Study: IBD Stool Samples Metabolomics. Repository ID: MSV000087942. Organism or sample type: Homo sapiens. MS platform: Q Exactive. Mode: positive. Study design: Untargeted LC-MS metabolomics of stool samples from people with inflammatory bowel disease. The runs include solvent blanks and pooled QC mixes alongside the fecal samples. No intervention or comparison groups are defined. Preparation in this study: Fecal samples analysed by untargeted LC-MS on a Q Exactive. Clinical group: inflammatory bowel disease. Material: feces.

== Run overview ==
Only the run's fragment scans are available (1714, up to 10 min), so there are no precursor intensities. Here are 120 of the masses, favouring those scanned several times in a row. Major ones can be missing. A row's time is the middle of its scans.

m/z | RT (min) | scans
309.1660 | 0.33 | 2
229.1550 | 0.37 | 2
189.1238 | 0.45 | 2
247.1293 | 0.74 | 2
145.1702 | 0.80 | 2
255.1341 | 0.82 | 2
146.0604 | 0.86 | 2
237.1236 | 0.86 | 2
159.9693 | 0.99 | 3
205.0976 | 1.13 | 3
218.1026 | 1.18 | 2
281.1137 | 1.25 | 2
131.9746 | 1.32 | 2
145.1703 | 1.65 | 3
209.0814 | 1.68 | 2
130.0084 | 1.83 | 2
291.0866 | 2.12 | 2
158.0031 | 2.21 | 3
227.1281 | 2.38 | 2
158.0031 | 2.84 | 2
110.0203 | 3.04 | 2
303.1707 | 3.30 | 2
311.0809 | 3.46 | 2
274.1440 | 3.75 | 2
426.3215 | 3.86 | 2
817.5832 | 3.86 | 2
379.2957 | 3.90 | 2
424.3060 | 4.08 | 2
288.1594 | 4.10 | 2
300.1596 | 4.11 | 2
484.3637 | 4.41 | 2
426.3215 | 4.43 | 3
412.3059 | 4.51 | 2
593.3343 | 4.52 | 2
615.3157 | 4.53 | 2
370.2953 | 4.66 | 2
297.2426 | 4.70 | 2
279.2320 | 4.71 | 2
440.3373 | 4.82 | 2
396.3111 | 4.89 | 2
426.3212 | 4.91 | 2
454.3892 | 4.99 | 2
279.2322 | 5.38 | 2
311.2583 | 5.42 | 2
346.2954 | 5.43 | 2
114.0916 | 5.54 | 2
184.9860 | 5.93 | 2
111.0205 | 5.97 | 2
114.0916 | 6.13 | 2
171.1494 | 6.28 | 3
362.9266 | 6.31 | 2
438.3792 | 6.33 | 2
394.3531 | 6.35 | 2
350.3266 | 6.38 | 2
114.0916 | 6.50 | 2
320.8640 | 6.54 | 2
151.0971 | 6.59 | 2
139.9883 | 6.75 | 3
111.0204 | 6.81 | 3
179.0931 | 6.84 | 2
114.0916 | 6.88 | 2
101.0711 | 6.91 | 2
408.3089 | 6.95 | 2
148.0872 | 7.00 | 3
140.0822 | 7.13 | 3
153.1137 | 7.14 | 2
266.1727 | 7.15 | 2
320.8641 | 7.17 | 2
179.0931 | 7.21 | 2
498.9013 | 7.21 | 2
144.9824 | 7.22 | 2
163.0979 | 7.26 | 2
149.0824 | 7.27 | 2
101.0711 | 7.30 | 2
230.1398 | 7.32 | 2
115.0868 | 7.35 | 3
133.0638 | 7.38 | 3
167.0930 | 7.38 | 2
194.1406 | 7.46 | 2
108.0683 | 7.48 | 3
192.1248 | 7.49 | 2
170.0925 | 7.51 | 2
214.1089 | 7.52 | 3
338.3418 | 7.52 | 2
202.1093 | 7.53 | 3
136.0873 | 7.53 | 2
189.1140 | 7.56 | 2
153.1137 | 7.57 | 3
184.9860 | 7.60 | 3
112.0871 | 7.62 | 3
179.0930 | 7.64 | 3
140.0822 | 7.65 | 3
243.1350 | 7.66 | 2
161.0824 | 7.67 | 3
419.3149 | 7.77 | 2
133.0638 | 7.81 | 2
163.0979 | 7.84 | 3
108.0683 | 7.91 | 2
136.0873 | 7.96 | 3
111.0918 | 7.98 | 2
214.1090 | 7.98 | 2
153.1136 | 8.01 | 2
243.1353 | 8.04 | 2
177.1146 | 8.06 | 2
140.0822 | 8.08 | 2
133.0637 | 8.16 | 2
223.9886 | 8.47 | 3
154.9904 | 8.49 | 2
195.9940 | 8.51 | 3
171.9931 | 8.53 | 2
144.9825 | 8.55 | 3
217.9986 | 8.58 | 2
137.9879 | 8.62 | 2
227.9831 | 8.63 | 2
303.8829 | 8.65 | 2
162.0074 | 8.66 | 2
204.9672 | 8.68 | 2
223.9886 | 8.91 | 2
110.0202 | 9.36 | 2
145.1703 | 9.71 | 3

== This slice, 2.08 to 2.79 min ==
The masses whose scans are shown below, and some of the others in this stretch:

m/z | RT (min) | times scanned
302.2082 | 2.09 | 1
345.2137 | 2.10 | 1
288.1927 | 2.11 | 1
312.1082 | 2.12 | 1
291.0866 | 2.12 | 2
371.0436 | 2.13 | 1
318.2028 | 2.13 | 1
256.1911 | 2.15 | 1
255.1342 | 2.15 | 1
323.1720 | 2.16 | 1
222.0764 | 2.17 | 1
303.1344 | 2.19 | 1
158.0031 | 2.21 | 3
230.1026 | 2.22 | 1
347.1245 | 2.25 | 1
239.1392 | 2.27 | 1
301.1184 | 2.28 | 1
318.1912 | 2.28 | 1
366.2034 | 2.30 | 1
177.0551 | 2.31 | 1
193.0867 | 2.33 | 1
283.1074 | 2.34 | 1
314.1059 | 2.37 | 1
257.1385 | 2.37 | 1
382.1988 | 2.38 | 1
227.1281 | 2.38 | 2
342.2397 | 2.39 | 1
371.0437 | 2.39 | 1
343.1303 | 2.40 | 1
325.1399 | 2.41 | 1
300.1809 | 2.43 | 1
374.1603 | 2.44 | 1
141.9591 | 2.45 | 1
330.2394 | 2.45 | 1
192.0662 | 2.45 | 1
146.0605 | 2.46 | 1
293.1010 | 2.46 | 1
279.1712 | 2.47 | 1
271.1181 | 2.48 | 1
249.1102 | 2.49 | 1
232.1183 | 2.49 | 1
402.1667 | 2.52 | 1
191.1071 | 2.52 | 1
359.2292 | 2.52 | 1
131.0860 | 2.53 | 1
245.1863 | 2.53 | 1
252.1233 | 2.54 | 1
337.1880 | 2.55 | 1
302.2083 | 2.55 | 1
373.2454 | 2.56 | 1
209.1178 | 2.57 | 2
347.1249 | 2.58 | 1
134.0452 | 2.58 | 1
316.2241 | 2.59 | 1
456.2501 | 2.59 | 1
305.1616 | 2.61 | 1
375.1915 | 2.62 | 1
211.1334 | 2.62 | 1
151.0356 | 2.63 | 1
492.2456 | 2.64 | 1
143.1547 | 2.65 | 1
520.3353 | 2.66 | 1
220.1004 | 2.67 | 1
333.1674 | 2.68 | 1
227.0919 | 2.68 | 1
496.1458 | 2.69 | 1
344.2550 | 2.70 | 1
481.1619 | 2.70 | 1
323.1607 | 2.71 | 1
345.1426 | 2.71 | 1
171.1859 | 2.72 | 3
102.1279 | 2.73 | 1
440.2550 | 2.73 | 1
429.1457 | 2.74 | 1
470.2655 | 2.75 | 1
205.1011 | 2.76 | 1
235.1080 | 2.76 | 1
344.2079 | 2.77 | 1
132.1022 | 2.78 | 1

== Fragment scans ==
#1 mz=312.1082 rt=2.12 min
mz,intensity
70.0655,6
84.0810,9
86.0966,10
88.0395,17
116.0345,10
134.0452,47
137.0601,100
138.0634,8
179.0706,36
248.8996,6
Likely formula C14H17NO7 ([M+H]+, ion C14H18NO7+). Class: Carboxylic acids and derivatives.
Ranked candidates for C14H17NO7 [M+H]+: COc1cc(CCC(=O)NC(CC(=O)O)C(=O)O)ccc1O (in silico) 17%; not listed 83%
Peak formulas, by exact mass: m/z 70.0655 C4H8N+; m/z 84.0810 C5H10N+; m/z 86.0966 C5H12N+; m/z 88.0395 C3H6NO2+; m/z 116.0345 C4H6NO3+; m/z 134.0452 C4H8NO4+; m/z 137.0601 C8H9O2+; m/z 179.0706 C10H11O3+

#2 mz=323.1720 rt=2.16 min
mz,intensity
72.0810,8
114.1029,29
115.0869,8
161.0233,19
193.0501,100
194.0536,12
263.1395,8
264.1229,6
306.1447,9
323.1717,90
Likely formula C15H22N4O4 ([M+H]+, ion C15H23N4O4+). Class: Cinnamic acids and derivatives.
Peak formulas, by exact mass: m/z 72.0810 C4H10N+; m/z 114.1029 C5H12N3+; m/z 115.0869 C5H11N2O+; m/z 161.0233 C9H5O3+; m/z 193.0501 C10H9O4+; m/z 263.1395 C14H19N2O3+; m/z 264.1229 C14H18NO4+; m/z 306.1447 C15H20N3O4+; m/z 323.1717 precursor

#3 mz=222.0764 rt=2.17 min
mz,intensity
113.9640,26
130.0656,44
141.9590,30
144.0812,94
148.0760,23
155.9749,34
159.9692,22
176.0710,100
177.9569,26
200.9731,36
Likely formula C11H11NO4 ([M+H]+, ion C11H12NO4+).
Peak formulas, by exact mass: m/z 130.0656 C9H8N+; m/z 144.0812 C10H10N+; m/z 148.0760 C9H10NO+; m/z 176.0710 C10H10NO2+

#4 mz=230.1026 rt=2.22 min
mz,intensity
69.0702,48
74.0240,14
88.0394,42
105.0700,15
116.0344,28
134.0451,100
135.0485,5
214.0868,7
Level 3: related to the [M+H]+ ion of Asp-C6:0, CCCCCC(=O)NC(CC(=O)O)C(=O)O, with -H2 (-2.0157 Da). That gives C10H15NO5 ([M+H]+). Reads as two fewer hydrogens (one more ring or double bond). Treat the relationship as a lead only.
Peak formulas, by exact mass: m/z 69.0702 C5H9+; m/z 74.0240 C2H4NO2+; m/z 88.0394 C3H6NO2+; m/z 116.0344 C4H6NO3+; m/z 134.0451 C4H8NO4+

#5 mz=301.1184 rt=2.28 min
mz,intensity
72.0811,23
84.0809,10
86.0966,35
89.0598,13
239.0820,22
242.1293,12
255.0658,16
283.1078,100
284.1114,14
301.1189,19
Best ion formula, uncertain: C16H17N2O4+.
Peak formulas, by exact mass: m/z 72.0811 C4H10N+; m/z 84.0809 C5H10N+; m/z 239.0820 C14H11N2O2+; m/z 255.0658 C15H11O4+; m/z 283.1078 C16H15N2O3+; m/z 301.1189 precursor

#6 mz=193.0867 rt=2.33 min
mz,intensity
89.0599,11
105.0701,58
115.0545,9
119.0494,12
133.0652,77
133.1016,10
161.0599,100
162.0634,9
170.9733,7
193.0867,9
Ion formula C11H13O3+; adduct and structure open. Class: Phenols.
Peak formulas, by exact mass: m/z 105.0701 C8H9+; m/z 115.0545 C9H7+; m/z 119.0494 C8H7O+; m/z 133.0652 C9H9O+; m/z 161.0599 C10H9O2+; m/z 193.0867 precursor

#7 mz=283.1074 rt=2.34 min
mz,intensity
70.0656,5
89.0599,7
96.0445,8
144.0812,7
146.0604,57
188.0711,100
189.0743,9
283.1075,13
Ion formula C16H15N2O3+; adduct and structure open.
Ranked candidates for C16H15N2O3 [M]+: O=C(O)C(Cc1c[nH]c2ccccc12)[n+]1cccc(O)c1 (in silico) 23%; not listed 77%
Peak formulas, by exact mass: m/z 70.0656 C4H8N+; m/z 96.0445 C5H6NO+; m/z 144.0812 C10H10N+; m/z 146.0604 C9H8NO+; m/z 188.0711 C11H10NO2+; m/z 283.1075 precursor

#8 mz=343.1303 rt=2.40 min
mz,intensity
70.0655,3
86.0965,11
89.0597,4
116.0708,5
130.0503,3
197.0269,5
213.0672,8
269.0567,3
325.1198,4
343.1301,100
Best ion formula, uncertain: C18H19N2O5+. This scan alone may not settle the call.
Peak formulas, by exact mass: m/z 70.0655 C4H8N+; m/z 86.0965 C5H12N+; m/z 116.0708 C5H10NO2+; m/z 130.0503 C5H8NO3+; m/z 213.0672 C12H9N2O2+; m/z 269.0567 C14H9N2O4+; m/z 325.1198 C18H17N2O4+; m/z 343.1301 precursor

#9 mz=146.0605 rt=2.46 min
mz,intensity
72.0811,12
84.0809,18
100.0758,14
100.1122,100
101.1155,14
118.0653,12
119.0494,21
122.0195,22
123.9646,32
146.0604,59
Best ion formula, uncertain: C9H8NO+. This scan alone may not settle the call. Some main peaks are unassigned, so the spectrum may be mixed.

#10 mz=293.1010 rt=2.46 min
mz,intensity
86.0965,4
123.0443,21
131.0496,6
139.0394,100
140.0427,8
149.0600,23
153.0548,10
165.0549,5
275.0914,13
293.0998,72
Losses from the precursor: H2O to 275.0914. Fragments with one fitting formula: 153.0548 C8H9O3+, 139.0394 C7H7O3+, 123.0443 C7H7O2+. Formula: undetermined. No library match. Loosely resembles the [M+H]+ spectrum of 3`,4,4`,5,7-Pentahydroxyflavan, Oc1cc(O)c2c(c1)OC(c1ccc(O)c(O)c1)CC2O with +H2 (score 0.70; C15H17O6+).

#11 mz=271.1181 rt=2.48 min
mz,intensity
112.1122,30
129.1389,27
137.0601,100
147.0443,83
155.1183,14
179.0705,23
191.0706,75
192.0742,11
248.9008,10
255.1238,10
Likely formula C13H18O6 ([M+H]+, ion C13H19O6+). This scan alone may not settle the call.
Ranked candidates for C13H18O6 [M+H]+: COc1cc(CCC(=O)OCC(O)CO)ccc1O (in silico) 9%; COc1ccc(CCC(=O)OCC(O)CO)cc1O (in silico) 3%; COc1cc(CCC(=O)OC(CO)CO)ccc1O (in silico) 3%; not listed 85%
Peak formulas, by exact mass: m/z 137.0601 C8H9O2+; m/z 147.0443 C9H7O2+; m/z 179.0705 C10H11O3+; m/z 191.0706 C11H11O3+

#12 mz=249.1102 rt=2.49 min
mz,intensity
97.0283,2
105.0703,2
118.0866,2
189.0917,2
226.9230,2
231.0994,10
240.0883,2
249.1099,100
Ion formula C12H18NaO4+; adduct and structure open.
Ranked candidates for C12H18O4 [M+Na]+: Dendrodolide N, CC1CCCC(=O)CC=CC(O)CC(=O)O1 9%; CC(C)(O)C=CC1=CC(=O)C(O)CC1(C)O 5%; acremine A, CC(C)(O)C=CC1=CC(=O)C(C)(O)CC1O 4%; not listed 82%
Peak formulas, by exact mass: m/z 97.0283 C5H5O2+; m/z 105.0703 C8H9+; m/z 189.0917 C12H13O2+; m/z 231.0994 C12H16NaO3+; m/z 249.1099 precursor

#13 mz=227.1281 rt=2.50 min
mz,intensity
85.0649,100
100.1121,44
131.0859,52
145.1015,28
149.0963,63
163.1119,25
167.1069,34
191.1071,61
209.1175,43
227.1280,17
Likely 12-hydroxyjasmonic acid, O=C(O)CC1CCC(=O)C1CC=CCCO (C12H18O4, [M+H]+).
Ranked candidates for C12H18O4 [M+H]+: 12-hydroxyjasmonic acid, O=C(O)CC1CCC(=O)C1CC=CCCO 86%; 5-[2-(5-acetyloxolan-2-yl)ethyl]oxolan-2-one, CC(=O)C1CCC(CCC2CCC(=O)O2)O1 3%; not listed 11%
Peak formulas, by exact mass: m/z 85.0649 C5H9O+ (*CC=CCCO); m/z 131.0859 C10H11+; m/z 145.1015 C11H13+; m/z 149.0963 C10H13O+; m/z 163.1119 C11H15O+; m/z 167.1069 C10H15O2+ (*C1CCC(=O)C1CC=CCCO); m/z 191.1071 C12H15O2+; m/z 209.1175 C12H17O3+; m/z 227.1280 precursor

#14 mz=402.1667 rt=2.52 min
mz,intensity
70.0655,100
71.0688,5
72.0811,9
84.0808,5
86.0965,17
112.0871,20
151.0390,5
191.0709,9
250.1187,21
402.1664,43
Best ion formula, uncertain: C20H24N3O6+. This scan alone may not settle the call.
Peak formulas, by exact mass: m/z 70.0655 C4H8N+; m/z 72.0811 C4H10N+; m/z 84.0808 C5H10N+; m/z 86.0965 C5H12N+; m/z 112.0871 C5H10N3+; m/z 151.0390 C8H7O3+; m/z 191.0709 C11H11O3+; m/z 250.1187 C12H16N3O3+; m/z 402.1664 precursor

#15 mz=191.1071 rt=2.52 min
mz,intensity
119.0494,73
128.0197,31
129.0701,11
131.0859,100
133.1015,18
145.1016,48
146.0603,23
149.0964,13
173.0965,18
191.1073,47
Ion formula C12H15O2+; adduct and structure open. Possibly formed in the source.
Peak formulas, by exact mass: m/z 119.0494 C8H7O+; m/z 129.0701 C10H9+; m/z 131.0859 C10H11+; m/z 133.1015 C10H13+; m/z 145.1016 C11H13+; m/z 149.0964 C10H13O+; m/z 173.0965 C12H13O+; m/z 191.1073 precursor

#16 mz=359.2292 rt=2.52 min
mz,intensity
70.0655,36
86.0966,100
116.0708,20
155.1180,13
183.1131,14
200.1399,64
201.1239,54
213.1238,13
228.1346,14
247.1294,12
Tentatively Asn-Leu-Ile, CCC(C)C(NC(=O)C(CC(C)C)NC(=O)C(N)CC(N)=O)C(=O)O or a related isomer (C16H30N4O5, [M+H]+). Class: Polypeptides.
Peak formulas, by exact mass: m/z 70.0655 C4H8N+; m/z 86.0966 C5H12N+; m/z 116.0708 C5H10NO2+; m/z 155.1180 C8H15N2O+; m/z 183.1131 C9H15N2O2+; m/z 200.1399 C9H18N3O2+; m/z 201.1239 C9H17N2O3+; m/z 213.1238 C10H17N2O3+; m/z 228.1346 C10H18N3O3+; m/z 247.1294 C10H19N2O5+

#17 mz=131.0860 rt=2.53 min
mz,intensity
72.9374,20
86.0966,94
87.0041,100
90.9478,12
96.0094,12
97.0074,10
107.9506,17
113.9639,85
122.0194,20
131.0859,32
Formula: undetermined. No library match.

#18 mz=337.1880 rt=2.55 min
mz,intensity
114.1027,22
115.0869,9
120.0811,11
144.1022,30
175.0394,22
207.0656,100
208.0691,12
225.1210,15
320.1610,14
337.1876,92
Likely Sinapoylagmatine, COc1cc(C=CC(=O)NCCCCN=C(N)N)cc(OC)c1O or a close isomer (C16H24N4O4, [M+H]+). Class: Cinnamic acids and derivatives.
Ranked candidates for C16H24N4O4 [M+H]+: Sinapoylagmatine, COc1cc(C=CC(=O)NCCCCN=C(N)N)cc(OC)c1O 32%; not listed 68%
Peak formulas, by exact mass: m/z 114.1027 C5H12N3+; m/z 115.0869 C5H11N2O+; m/z 120.0811 C8H10N+; m/z 144.1022 C7H14NO2+; m/z 175.0394 C10H7O3+; m/z 207.0656 C11H11O4+; m/z 320.1610 C16H22N3O4+; m/z 337.1876 precursor

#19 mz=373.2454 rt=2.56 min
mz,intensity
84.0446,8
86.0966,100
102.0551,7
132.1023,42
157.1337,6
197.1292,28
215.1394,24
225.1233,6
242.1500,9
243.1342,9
Tentatively Gln-Leu-Ile, CCC(C)C(NC(=O)C(CC(C)C)NC(=O)C(N)CCC(N)=O)C(=O)O or a related isomer (C17H32N4O5, [M+H]+).
Peak formulas, by exact mass: m/z 84.0446 C4H6NO+; m/z 86.0966 C5H12N+; m/z 102.0551 C4H8NO2+; m/z 132.1023 C6H14NO2+; m/z 157.1337 C8H17N2O+; m/z 197.1292 C10H17N2O2+; m/z 215.1394 C10H19N2O3+; m/z 225.1233 C11H17N2O3+; m/z 242.1500 C11H20N3O3+; m/z 243.1342 C11H19N2O4+

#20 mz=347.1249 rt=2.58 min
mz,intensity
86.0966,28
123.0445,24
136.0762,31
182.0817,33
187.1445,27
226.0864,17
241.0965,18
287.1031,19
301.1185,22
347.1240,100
Best ion formula, uncertain: C17H19N2O6+. This scan alone may not settle the call.
Peak formulas, by exact mass: m/z 86.0966 C5H12N+; m/z 123.0445 C7H7O2+; m/z 136.0762 C8H10NO+; m/z 182.0817 C9H12NO3+; m/z 226.0864 C14H12NO2+; m/z 287.1031 C15H15N2O4+; m/z 301.1185 C16H17N2O4+; m/z 347.1240 precursor

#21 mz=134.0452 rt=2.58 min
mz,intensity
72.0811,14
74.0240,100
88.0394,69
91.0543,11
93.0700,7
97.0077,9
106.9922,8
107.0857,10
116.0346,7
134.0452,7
Likely Aspartic acid, NC(CC(=O)O)C(=O)O or a close isomer (C4H7NO4, [M+H]+). Class: Carboxylic acids and derivatives.
Ranked candidates for C4H7NO4 [M+H]+: Aspartic acid, NC(CC(=O)O)C(=O)O 46%; not listed 54%
Peak formulas, by exact mass: m/z 74.0240 C2H4NO2+; m/z 88.0394 C3H6NO2+; m/z 116.0346 C4H6NO3+; m/z 134.0452 precursor

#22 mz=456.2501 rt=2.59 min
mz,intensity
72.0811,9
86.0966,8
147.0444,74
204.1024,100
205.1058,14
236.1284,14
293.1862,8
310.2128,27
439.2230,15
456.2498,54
Ion formula C25H34N3O5+; adduct and structure open. Class: Cinnamic acids and derivatives.
Peak formulas, by exact mass: m/z 72.0811 C4H10N+; m/z 86.0966 C5H12N+; m/z 147.0444 C9H7O2+; m/z 204.1024 C12H14NO2+; m/z 236.1284 C13H18NO3+; m/z 293.1862 C16H25N2O3+; m/z 310.2128 C16H28N3O3+; m/z 439.2230 C25H31N2O5+; m/z 456.2498 precursor

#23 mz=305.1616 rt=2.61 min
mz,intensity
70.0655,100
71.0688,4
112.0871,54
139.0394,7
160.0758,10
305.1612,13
Fragments with one fitting formula: 112.0871 C5H10N3+, 70.0655 C4H8N+. Formula candidates: C15H21N4O3+ 0.41. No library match.

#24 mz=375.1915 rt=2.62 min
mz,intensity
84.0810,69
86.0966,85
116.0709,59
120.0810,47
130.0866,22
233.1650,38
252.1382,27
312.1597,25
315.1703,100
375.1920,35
Likely formula C20H26N2O5 ([M+H]+, ion C20H27N2O5+). This scan alone may not settle the call.
Peak formulas, by exact mass: m/z 84.0810 C5H10N+; m/z 86.0966 C5H12N+; m/z 116.0709 C5H10NO2+; m/z 120.0810 C8H10N+; m/z 130.0866 C6H12NO2+; m/z 233.1650 C14H21N2O+; m/z 252.1382 C17H18NO+; m/z 312.1597 C19H22NO3+; m/z 315.1703 C18H23N2O3+; m/z 375.1920 precursor

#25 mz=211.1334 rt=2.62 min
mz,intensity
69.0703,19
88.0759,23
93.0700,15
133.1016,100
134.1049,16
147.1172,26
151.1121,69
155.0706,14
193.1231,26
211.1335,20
Likely Jasmonic acid, CCC=CCC1C(=O)CCC1CC(=O)O (C12H18O3, [M+H]+).
Ranked candidates for C12H18O3 [M+H]+: Jasmonic acid, CCC=CCC1C(=O)CCC1CC(=O)O 79%; not listed 21%
Peak formulas, by exact mass: m/z 69.0703 C5H9+ (*CC=CCC); m/z 93.0700 C7H9+; m/z 133.1016 C10H13+; m/z 147.1172 C11H15+; m/z 151.1121 C10H15O+ (*C1CCC(=O)C1CC=CCC); m/z 155.0706 C8H11O3+ (*CC1C(=O)CCC1CC(=O)O); m/z 193.1231 C12H17O2+; m/z 211.1335 precursor

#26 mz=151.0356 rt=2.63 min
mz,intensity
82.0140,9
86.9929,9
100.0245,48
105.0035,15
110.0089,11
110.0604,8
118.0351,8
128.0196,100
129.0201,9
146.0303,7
Reads as magnesium adduct ion (MgC5H7N2O2+).

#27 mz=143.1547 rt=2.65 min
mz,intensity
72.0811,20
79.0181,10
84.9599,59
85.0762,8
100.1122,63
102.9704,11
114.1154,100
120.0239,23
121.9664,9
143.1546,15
Likely formula C8H18N2 ([M+H]+, ion C8H19N2+).
Peak formulas, by exact mass: m/z 72.0811 C4H10N+; m/z 85.0762 C4H9N2+; m/z 100.1122 C6H14N+; m/z 143.1546 precursor

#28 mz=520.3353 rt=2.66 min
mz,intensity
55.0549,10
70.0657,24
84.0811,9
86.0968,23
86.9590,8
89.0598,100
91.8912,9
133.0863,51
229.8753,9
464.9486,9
Best ion formula, uncertain: C22H50NO12+. Class: Organooxygen compounds.
Peak formulas, by exact mass: m/z 55.0549 C4H7+; m/z 89.0598 C4H9O2+; m/z 133.0863 C6H13O3+

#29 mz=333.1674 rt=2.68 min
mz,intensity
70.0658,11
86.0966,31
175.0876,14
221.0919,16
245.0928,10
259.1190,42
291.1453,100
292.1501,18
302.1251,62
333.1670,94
Best ion formula, uncertain: C15H21N6O3+. This scan alone may not settle the call.
Peak formulas, by exact mass: m/z 70.0658 C4H8N+; m/z 86.0966 C5H12N+; m/z 175.0876 C10H11N2O+; m/z 221.0919 C11H13N2O3+; m/z 245.0928 C13H13N2O3+; m/z 259.1190 C13H15N4O2+; m/z 291.1453 C14H19N4O3+; m/z 302.1251 C14H16N5O3+; m/z 333.1670 precursor

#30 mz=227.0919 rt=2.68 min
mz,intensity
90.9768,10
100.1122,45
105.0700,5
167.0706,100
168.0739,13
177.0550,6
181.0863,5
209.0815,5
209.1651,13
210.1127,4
Best ion formula, uncertain: C11H15O5+.
Peak formulas, by exact mass: m/z 105.0700 C8H9+; m/z 167.0706 C9H11O3+; m/z 177.0550 C10H9O3+; m/z 181.0863 C10H13O3+; m/z 209.0815 C11H13O4+

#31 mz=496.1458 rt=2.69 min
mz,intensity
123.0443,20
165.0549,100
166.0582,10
Best ion formula, uncertain: C22H26NO12+.
Ranked candidates for C22H22O12 [M+NH4]+: O=C(CCc1ccc(O)c(O)c1)OC(C(=O)O)C(OC(=O)CCc1ccc(O)c(O)c1)C(=O)O 11%; not listed 89%
Peak formulas, by exact mass: m/z 123.0443 C7H7O2+; m/z 165.0549 C9H9O3+

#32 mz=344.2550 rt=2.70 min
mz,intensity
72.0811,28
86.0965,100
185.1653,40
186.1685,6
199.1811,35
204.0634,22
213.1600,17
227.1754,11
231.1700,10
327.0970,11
Tentatively Val-Leu-Ile, CCC(C)C(NC(=O)C(CC(C)C)NC(=O)C(N)C(C)C)C(=O)O or a related isomer (C17H33N3O4, [M+H]+). Class: Polypeptides.
Peak formulas, by exact mass: m/z 72.0811 C4H10N+; m/z 86.0965 C5H12N+; m/z 185.1653 C10H21N2O+; m/z 199.1811 C11H23N2O+; m/z 213.1600 C11H21N2O2+; m/z 227.1754 C12H23N2O2+; m/z 231.1700 C11H23N2O3+

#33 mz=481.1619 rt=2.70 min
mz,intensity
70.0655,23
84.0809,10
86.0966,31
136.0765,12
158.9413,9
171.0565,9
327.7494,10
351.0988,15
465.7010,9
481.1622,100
Fragments with one fitting formula: 136.0765 C8H10NO+, 86.0966 C5H12N+, 84.0809 C5H10N+, 70.0655 C4H8N+. Formula: undetermined. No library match.

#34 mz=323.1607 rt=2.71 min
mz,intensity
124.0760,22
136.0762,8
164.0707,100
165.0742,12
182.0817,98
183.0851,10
Best ion formula, uncertain: C16H23N2O5+.
Peak formulas, by exact mass: m/z 124.0760 C7H10NO+; m/z 136.0762 C8H10NO+; m/z 164.0707 C9H10NO2+; m/z 182.0817 C9H12NO3+

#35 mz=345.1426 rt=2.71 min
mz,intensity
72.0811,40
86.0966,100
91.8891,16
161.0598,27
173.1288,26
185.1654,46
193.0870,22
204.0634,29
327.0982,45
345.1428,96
Best ion formula, uncertain: C16H22N2NaO5+. This ion alone may not settle the call.
Peak formulas, by exact mass: m/z 72.0811 C4H10N+; m/z 86.0966 C5H12N+; m/z 161.0598 C10H9O2+; m/z 173.1288 C8H17N2O2+; m/z 193.0870 C11H13O3+; m/z 204.0634 C9H11NNaO3+; m/z 345.1428 precursor

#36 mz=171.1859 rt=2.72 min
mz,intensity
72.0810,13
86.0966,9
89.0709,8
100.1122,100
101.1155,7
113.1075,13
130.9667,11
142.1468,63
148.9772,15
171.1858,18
Likely formula C10H22N2 ([M+H]+, ion C10H23N2+).
Ranked candidates for C10H22N2 [M+H]+: N,N,N',N'-tetraethylethene-1,2-diamine, CCN(C=CN(CC)CC)CC 17%; not listed 83%
Peak formulas, by exact mass: m/z 72.0810 C4H10N+; m/z 86.0966 C5H12N+; m/z 100.1122 C6H14N+; m/z 113.1075 C6H13N2+; m/z 171.1858 precursor

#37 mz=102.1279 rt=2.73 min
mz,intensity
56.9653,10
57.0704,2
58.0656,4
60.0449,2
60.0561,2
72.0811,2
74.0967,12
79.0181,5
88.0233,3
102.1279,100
Tentatively Triethylamine, CCN(CC)CC (C6H15N, [M+H]+).

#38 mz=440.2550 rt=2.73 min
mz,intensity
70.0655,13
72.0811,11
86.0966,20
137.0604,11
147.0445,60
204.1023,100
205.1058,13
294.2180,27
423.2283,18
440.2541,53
Ion formula C25H34N3O4+; adduct and structure open. Class: Cinnamic acids and derivatives.
Peak formulas, by exact mass: m/z 70.0655 C4H8N+; m/z 72.0811 C4H10N+; m/z 86.0966 C5H12N+; m/z 137.0604 C8H9O2+; m/z 147.0445 C9H7O2+; m/z 204.1023 C12H14NO2+; m/z 294.2180 C16H28N3O2+; m/z 423.2283 C25H31N2O4+; m/z 440.2541 precursor

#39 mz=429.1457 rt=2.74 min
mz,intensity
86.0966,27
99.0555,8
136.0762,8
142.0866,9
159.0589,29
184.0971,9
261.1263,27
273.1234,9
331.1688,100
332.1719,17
Likely formula C15H29N2O8PS ([M+H]+, ion C15H30N2O8PS+). Class: Carboxylic acids and derivatives.
Ranked candidates for C15H29N2O8PS [M+H]+: butanoyl-4'-phosphopantetheine, CCCC(=O)SCCNC(=O)CCNC(=O)C(O)C(C)(C)COP(=O)(O)O 48%; not listed 52%
Peak formulas, by exact mass: m/z 86.0966 C5H12N+; m/z 99.0555 C4H7N2O+; m/z 136.0762 C8H10NO+; m/z 142.0866 C7H12NO2+; m/z 159.0589 C6H11N2OS+; m/z 184.0971 C9H14NO3+; m/z 331.1688 C15H27N2O4S+

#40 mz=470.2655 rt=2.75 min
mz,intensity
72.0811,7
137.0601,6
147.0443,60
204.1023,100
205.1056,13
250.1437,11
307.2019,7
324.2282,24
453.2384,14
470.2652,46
Likely formula C26H35N3O5 ([M+H]+, ion C26H36N3O5+).
Peak formulas, by exact mass: m/z 72.0811 C4H10N+; m/z 137.0601 C8H9O2+; m/z 147.0443 C9H7O2+; m/z 204.1023 C12H14NO2+; m/z 250.1437 C14H20NO3+; m/z 307.2019 C17H27N2O3+; m/z 324.2282 C17H30N3O3+; m/z 453.2384 C26H33N2O5+; m/z 470.2652 precursor

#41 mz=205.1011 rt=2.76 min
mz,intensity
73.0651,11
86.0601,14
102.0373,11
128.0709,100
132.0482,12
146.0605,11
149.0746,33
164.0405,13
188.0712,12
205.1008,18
Likely formula C8H16N2O2S ([M+H]+, ion C8H17N2O2S+). Class: Carboxylic acids and derivatives.
Ranked candidates for C8H16N2O2S [M+H]+: CCC(=O)NCCC(=O)NCCS (in silico) 10%; not listed 90%
Peak formulas, by exact mass: m/z 73.0651 C4H9O+; m/z 86.0601 C4H8NO+; m/z 102.0373 C4H8NS+; m/z 128.0709 C6H10NO2+; m/z 132.0482 C5H10NOS+; m/z 149.0746 C5H13N2OS+; m/z 205.1008 precursor

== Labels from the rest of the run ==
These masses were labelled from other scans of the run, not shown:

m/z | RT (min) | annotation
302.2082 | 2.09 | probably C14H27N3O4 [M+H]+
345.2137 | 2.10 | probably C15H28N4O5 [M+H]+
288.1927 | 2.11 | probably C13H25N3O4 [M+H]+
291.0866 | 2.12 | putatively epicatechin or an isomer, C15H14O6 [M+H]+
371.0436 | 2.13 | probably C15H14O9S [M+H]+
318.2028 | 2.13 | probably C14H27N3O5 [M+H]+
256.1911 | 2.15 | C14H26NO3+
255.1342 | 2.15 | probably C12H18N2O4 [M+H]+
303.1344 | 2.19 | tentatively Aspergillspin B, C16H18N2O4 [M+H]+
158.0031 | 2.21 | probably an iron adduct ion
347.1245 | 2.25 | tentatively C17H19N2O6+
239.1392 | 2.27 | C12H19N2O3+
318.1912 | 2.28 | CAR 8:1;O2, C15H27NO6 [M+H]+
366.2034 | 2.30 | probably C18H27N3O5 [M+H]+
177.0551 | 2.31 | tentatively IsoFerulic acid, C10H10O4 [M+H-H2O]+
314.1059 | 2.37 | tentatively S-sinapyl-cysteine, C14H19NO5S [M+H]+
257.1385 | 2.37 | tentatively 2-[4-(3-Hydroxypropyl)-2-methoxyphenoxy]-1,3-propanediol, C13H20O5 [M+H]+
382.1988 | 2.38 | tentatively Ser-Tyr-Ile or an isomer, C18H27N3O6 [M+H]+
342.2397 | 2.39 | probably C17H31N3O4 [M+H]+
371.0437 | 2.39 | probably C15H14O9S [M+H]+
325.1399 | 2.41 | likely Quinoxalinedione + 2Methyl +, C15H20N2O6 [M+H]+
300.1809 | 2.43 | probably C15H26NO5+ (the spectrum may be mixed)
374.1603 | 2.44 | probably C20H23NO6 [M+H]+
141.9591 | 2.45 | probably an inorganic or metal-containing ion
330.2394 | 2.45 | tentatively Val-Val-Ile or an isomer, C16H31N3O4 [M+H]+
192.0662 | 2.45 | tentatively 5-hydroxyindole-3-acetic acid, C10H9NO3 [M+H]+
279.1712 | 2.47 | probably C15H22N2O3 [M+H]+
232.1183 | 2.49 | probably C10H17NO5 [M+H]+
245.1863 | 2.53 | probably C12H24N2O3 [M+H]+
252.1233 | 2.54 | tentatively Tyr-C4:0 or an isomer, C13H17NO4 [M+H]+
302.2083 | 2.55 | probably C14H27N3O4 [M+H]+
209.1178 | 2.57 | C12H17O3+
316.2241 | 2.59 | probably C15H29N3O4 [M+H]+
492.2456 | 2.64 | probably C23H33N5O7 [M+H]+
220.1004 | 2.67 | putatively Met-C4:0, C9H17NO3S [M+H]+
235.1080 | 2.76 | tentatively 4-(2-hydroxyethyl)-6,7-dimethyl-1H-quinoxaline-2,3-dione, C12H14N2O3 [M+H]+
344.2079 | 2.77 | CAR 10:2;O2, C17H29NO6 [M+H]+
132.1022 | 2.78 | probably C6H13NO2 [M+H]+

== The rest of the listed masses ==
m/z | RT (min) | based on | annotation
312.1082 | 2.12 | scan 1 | probably C14H17NO7 [M+H]+
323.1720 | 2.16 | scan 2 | probably C15H22N4O4 [M+H]+
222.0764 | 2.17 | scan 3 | probably C11H11NO4 [M+H]+
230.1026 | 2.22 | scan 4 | probably C10H15NO5 [M+H]+
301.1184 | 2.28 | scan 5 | tentatively C16H17N2O4+
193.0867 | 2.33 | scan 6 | C11H13O3+
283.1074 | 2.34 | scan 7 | C16H15N2O3+
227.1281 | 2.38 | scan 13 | likely 12-hydroxyjasmonic acid, C12H18O4 [M+H]+
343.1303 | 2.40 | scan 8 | tentatively C18H19N2O5+
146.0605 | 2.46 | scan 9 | tentatively C9H8NO+ (the spectrum may be mixed)
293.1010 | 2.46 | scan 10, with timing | probably [M+Na]+ of the molecule that gives 271.1181 (C13H18O6)
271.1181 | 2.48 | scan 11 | probably C13H18O6 [M+H]+
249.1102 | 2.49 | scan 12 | C12H18NaO4+
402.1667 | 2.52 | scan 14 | tentatively C20H24N3O6+
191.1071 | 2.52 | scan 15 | C12H15O2+
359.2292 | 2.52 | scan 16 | tentatively Asn-Leu-Ile or an isomer, C16H30N4O5 [M+H]+
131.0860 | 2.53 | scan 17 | unknown
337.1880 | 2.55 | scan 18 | likely Sinapoylagmatine or an isomer, C16H24N4O4 [M+H]+
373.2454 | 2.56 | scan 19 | tentatively Gln-Leu-Ile or an isomer, C17H32N4O5 [M+H]+
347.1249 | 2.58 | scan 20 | tentatively C17H19N2O6+
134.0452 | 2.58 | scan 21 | likely Aspartic acid or an isomer, C4H7NO4 [M+H]+
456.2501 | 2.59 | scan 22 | C25H34N3O5+
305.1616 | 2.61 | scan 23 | unknown
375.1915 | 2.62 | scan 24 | probably C20H26N2O5 [M+H]+
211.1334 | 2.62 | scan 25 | likely Jasmonic acid, C12H18O3 [M+H]+
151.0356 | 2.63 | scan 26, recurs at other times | probably a magnesium adduct ion (perhaps background, or a peak's tail)
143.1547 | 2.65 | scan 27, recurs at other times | probably C8H18N2 [M+H]+ (perhaps background, or a peak's tail)
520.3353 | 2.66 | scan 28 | tentatively C22H50NO12+
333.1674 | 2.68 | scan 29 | tentatively C15H21N6O3+
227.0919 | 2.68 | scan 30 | tentatively C11H15O5+
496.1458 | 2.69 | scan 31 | tentatively C22H26NO12+
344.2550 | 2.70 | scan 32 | tentatively Val-Leu-Ile or an isomer, C17H33N3O4 [M+H]+
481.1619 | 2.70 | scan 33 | unknown
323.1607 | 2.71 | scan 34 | tentatively C16H23N2O5+
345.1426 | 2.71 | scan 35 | tentatively C16H22N2NaO5+
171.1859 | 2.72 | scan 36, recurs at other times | probably C10H22N2 [M+H]+ (perhaps background, or a peak's tail)
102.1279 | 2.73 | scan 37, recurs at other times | tentatively Triethylamine, C6H15N [M+H]+, usually a lab contaminant (perhaps background, or a peak's tail)
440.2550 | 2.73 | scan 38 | C25H34N3O4+
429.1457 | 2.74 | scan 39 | probably C15H29N2O8PS [M+H]+
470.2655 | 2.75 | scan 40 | probably C26H35N3O5 [M+H]+
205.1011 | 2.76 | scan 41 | probably C8H16N2O2S [M+H]+

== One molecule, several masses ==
- At 2.48 min, 2 masses probably come from one molecule, C13H18O6: 271.1181 [M+H]+ and 293.1010 [M+Na]+.